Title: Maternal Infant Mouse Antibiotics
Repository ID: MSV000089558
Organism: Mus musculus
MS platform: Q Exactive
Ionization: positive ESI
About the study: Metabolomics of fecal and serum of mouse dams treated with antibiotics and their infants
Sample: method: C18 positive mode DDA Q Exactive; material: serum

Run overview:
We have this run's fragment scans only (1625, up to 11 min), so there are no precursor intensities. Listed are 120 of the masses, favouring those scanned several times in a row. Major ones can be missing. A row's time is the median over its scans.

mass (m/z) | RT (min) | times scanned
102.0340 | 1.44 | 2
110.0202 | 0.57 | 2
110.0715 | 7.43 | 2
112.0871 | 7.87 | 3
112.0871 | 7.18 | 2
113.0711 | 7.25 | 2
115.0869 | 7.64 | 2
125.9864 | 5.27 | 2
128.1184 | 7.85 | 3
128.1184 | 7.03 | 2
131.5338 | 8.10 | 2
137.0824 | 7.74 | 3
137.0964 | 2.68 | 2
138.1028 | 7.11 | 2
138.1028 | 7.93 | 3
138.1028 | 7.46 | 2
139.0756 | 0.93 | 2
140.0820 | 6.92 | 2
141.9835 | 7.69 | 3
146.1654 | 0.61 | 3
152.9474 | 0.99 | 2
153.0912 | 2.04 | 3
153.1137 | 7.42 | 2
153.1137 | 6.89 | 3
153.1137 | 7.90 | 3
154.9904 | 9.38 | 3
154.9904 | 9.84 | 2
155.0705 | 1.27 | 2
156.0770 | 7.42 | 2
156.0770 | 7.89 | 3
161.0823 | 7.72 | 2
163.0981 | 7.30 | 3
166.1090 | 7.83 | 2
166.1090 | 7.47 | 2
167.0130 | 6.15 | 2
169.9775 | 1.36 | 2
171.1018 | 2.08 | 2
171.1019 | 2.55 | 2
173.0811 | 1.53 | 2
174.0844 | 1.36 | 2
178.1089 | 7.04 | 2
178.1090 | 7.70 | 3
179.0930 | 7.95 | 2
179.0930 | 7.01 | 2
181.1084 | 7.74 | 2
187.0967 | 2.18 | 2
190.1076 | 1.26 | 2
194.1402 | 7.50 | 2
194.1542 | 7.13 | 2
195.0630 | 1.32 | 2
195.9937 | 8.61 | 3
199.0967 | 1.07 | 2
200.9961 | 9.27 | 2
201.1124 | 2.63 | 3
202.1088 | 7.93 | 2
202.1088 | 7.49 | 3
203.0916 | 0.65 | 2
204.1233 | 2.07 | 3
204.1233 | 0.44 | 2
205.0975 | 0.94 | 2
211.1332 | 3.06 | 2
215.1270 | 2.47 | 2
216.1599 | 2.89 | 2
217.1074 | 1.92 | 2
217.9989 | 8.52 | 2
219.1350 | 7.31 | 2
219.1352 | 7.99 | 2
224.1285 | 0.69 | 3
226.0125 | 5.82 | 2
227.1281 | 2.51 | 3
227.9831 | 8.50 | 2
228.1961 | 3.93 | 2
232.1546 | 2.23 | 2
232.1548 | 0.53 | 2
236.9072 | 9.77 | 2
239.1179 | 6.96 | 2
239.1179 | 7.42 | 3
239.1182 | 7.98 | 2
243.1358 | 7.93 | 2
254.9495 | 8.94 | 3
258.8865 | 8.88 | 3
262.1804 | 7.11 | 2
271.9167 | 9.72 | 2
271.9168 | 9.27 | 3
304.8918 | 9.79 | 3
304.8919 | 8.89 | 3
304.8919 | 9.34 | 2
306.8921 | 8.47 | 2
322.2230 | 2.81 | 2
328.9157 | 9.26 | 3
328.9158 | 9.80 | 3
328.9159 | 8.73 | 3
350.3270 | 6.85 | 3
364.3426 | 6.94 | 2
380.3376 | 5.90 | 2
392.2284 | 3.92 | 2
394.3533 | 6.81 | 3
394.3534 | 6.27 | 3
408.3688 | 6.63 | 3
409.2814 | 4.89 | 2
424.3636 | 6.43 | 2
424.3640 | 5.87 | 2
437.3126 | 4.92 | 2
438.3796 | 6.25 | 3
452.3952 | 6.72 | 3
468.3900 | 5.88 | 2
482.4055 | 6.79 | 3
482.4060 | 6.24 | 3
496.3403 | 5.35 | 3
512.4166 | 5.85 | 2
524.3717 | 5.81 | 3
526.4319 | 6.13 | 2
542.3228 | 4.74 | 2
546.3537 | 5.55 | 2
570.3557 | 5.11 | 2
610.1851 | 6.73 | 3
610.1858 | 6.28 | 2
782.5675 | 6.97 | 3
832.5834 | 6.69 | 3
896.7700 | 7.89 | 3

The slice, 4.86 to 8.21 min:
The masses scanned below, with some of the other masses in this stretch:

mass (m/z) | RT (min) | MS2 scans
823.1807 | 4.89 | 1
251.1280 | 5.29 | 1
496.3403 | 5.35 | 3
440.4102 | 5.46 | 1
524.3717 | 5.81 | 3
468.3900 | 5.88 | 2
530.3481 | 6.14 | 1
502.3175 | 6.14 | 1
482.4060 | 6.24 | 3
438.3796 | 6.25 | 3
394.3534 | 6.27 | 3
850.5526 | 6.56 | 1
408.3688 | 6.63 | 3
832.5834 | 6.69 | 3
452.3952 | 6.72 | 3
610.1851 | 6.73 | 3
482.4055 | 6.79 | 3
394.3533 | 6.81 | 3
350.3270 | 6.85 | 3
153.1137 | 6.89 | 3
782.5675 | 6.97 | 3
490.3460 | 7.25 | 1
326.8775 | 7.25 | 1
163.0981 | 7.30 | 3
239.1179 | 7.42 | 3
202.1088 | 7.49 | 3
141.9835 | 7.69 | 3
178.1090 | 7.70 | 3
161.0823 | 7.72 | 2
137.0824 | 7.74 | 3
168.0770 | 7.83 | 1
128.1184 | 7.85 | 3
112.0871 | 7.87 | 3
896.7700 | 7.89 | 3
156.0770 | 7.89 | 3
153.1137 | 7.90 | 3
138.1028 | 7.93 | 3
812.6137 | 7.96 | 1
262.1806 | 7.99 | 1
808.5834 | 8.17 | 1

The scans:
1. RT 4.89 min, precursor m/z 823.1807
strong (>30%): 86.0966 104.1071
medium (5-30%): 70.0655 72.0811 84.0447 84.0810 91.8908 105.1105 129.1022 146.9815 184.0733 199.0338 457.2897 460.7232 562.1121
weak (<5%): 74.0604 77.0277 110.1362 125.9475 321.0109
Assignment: Fragments with one fitting formula: 129.1022 C6H13N2O+, 104.1071 C5H14NO+, 86.0966 C5H12N+, 84.0810 C5H10N+, 84.0447 C4H6NO+, 72.0811 C4H10N+, 70.0655 C4H8N+. Possible markers: 104.1071 (choline), 70.0655 (proline immonium).

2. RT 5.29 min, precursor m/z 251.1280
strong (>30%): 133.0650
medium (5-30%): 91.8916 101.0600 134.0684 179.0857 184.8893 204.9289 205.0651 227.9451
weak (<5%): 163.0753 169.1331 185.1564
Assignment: Ion C14H19O4+, likely [M+H]+ of C14H18O4; structure open. Estimated probability 0.86.
Peak formulas, by exact mass: 179.0857 C14H11+ | 133.0650 C9H9O+ (C5H10O3 lost) | 101.0600 C5H9O2+ (C9H10O2 lost)
Candidates for C14H18O4 [M+H]+, with the chance of each: 0.38 Cinoxate, CCOCCOC(=O)C=Cc1ccc(OC)cc1 | 0.62 other

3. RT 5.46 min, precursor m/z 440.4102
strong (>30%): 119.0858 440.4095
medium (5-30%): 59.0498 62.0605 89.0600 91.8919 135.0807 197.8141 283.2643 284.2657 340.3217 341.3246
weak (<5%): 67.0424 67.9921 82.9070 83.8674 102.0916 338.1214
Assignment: Ion C27H54NO3+, likely [M+H]+ of C27H53NO3; structure open. This scan alone may not settle the call. Estimated probability 0.91.
Peak formulas, by exact mass: 440.4095 C27H54NO3+ (precursor) | 340.3217 C21H42NO2+ (C6H12O lost) | 283.2643 C18H35O2+ (C9H19NO lost) | 135.0807 C9H11O+ | 119.0858 C9H11+ | 102.0916 C5H12NO+ | 62.0605 C2H8NO+ | 59.0498 C3H7O+
Candidates for C27H53NO3 [M+H]+, with the chance of each: 0.18 CCCCCCCCCCCCCCCC(=O)OCCN1C(C)(C)CC(O)CC1(C)C (in silico) | 0.82 other

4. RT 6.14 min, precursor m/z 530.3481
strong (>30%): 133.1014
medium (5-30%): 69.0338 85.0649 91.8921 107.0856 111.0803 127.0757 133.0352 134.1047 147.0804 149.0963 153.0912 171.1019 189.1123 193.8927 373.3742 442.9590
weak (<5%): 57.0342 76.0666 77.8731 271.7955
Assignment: Ion C31H48NO6+, likely [M+NH4]+ of C31H44O6; structure open. Estimated probability 0.85. Class: Benzene and substituted derivatives.
Peak formulas, by exact mass: 189.1123 C9H17O4+ | 171.1019 C9H15O3+ | 153.0912 C9H13O2+ | 149.0963 C10H13O+ | 147.0804 C10H11O+ | 133.1014 C10H13+ | 127.0757 C7H11O2+ | 111.0803 C7H11O+ | 107.0856 C8H11+ | 85.0649 C5H9O+ | 69.0338 C4H5O+ | 57.0342 C3H5O+

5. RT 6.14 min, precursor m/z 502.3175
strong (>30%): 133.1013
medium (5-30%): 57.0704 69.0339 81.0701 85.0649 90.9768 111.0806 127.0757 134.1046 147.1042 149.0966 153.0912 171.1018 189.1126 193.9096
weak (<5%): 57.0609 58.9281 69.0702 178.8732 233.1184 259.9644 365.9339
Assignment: Likely CCCc1ccc(C2OC(C(O)CO)C3OC(c4ccc(CCC)cc4)OC(CCC)C3O2)cc1 (C29H40O6, [M+NH4]+). Estimated probability 0.77. Class: Benzene and substituted derivatives.
Peak formulas, by exact mass: 233.1184 C14H17O3+ | 189.1126 C9H17O4+ | 171.1018 C9H15O3+ | 153.0912 C9H13O2+ | 149.0966 C10H13O+ | 133.1013 C10H13+ | 127.0757 C7H11O2+ | 111.0806 C7H11O+ | 85.0649 C5H9O+ | 81.0701 C6H9+ | 69.0702 C5H9+ | 69.0339 C4H5O+ | 57.0704 C4H9+
Candidates for C29H40O6 [M+NH4]+, with the chance of each: 0.77 CCCc1ccc(C2OC(C(O)CO)C3OC(c4ccc(CCC)cc4)OC(CCC)C3O2)cc1 | 0.23 other

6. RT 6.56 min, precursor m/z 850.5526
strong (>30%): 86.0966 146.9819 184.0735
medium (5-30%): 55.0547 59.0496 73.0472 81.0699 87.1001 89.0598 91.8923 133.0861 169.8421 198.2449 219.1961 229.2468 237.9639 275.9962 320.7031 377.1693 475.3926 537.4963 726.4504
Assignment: Fragments with one fitting formula: 133.0861 C6H13O3+, 89.0598 C4H9O2+, 86.0966 C5H12N+, 81.0699 C6H9+, 59.0496 C3H7O+, 55.0547 C4H7+. Possible markers: 89.0598 (polyethylene glycol unit).

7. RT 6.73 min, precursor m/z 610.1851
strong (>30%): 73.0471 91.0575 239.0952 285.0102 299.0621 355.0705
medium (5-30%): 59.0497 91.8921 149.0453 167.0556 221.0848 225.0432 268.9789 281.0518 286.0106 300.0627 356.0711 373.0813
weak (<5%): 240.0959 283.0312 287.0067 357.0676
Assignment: Likely siloxane background ion. Estimated probability 0.95.

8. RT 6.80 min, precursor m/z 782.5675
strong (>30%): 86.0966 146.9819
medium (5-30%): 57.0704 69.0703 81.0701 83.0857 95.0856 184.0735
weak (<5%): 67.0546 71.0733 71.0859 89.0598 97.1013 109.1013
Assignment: Tentative composition C42H82NNaO8P+. Estimated probability 0.51. Class: Glycerophospholipids.
Peak formulas, by exact mass: 146.9819 C2H5NaO4P+ | 109.1013 C8H13+ | 95.0856 C7H11+ | 86.0966 C5H12N+ | 83.0857 C6H11+ | 81.0701 C6H9+ | 71.0859 C5H11+ | 69.0703 C5H9+ | 67.0546 C5H7+ | 57.0704 C4H9+

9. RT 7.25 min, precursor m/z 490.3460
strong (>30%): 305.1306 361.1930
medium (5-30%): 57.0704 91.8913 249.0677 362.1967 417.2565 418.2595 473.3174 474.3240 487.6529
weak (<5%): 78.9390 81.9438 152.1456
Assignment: Tentative composition C29H49NO3P+. This ion alone may not settle the call. Estimated probability 0.70.
Peak formulas, by exact mass: 473.3174 C29H46O3P+ (NH3 lost) | 417.2565 C25H38O3P+ (C4H11N lost) | 361.1930 C21H30O3P+ (C8H19N lost) | 305.1306 C17H22O3P+ (C12H27N lost) | 249.0677 C13H14O3P+ | 57.0704 C4H9+

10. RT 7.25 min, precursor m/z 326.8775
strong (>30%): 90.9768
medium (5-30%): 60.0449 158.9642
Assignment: Likely inorganic or metal-containing ion. Estimated probability 0.80.

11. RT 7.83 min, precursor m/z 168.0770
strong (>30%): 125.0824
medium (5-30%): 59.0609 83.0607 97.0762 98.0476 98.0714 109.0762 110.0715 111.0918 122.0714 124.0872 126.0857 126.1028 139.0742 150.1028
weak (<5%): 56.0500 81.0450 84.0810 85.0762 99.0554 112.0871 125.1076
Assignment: Tentative composition C7H10N3O2+. Some main peaks are unassigned, so the spectrum may be mixed.

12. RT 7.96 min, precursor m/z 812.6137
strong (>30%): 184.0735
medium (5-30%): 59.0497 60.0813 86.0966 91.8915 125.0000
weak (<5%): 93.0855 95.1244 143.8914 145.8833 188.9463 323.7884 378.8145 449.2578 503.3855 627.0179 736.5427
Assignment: Fragments with one fitting formula: 86.0966 C5H12N+, 60.0813 C3H10N+, 59.0497 C3H7O+.

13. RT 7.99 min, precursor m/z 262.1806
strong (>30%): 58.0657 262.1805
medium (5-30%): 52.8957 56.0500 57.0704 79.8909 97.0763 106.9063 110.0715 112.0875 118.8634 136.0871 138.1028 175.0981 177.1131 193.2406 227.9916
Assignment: Tentative composition C16H24NO2+.

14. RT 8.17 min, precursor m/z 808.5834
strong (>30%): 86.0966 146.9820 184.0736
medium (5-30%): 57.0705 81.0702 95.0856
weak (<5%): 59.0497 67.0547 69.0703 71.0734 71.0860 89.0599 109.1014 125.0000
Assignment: Tentative composition C44H84NNaO8P+. Estimated probability 0.52. Class: Glycerophospholipids.
Peak formulas, by exact mass: 146.9820 C2H5NaO4P+ | 109.1014 C8H13+ | 95.0856 C7H11+ | 86.0966 C5H12N+ | 81.0702 C6H9+ | 67.0547 C5H7+ | 57.0705 C4H9+

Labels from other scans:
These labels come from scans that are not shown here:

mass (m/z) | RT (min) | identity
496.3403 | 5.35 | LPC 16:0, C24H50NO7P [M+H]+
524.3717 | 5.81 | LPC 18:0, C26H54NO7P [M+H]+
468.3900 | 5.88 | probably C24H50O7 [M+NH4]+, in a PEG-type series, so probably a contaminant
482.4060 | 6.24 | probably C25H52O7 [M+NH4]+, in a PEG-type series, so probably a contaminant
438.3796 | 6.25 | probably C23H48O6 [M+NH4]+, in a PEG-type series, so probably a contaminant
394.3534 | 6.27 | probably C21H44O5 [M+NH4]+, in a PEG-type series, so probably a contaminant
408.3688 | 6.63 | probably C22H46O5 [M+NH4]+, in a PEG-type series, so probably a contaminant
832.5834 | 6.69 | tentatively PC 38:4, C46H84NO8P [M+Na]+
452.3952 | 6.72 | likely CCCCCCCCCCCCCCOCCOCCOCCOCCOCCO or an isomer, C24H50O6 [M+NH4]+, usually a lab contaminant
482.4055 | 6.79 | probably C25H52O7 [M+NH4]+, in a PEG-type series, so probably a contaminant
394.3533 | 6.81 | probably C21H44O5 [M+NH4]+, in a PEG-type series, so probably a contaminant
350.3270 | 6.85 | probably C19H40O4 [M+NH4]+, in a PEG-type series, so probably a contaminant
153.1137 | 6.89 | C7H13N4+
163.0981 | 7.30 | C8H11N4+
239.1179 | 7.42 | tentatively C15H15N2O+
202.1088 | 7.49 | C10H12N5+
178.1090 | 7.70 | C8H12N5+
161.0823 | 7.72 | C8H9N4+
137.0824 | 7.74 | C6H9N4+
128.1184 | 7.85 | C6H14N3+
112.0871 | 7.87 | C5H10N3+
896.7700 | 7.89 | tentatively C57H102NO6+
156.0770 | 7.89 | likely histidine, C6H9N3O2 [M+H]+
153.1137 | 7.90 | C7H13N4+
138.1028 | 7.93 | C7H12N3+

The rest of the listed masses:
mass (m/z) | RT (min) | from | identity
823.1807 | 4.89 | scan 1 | unassigned
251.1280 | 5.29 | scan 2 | probably C14H18O4 [M+H]+
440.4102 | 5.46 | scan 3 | probably C27H53NO3 [M+H]+
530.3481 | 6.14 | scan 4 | probably C31H44O6 [M+NH4]+
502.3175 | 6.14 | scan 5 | likely CCCc1ccc(C2OC(C(O)CO)C3OC(c4ccc(CCC)cc4)OC(CCC)C3O2)cc1, C29H40O6 [M+NH4]+
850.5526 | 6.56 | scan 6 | unassigned
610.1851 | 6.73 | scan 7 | probably a siloxane background ion
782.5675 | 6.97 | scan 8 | tentatively C42H82NNaO8P+
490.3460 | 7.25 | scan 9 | tentatively C29H49NO3P+
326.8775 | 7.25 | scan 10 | probably an inorganic or metal-containing ion
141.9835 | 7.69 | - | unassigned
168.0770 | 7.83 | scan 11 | tentatively C7H10N3O2+ (the spectrum may be mixed)
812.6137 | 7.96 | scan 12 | unassigned
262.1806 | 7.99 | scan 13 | tentatively C16H24NO2+
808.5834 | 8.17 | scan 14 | tentatively C44H84NNaO8P+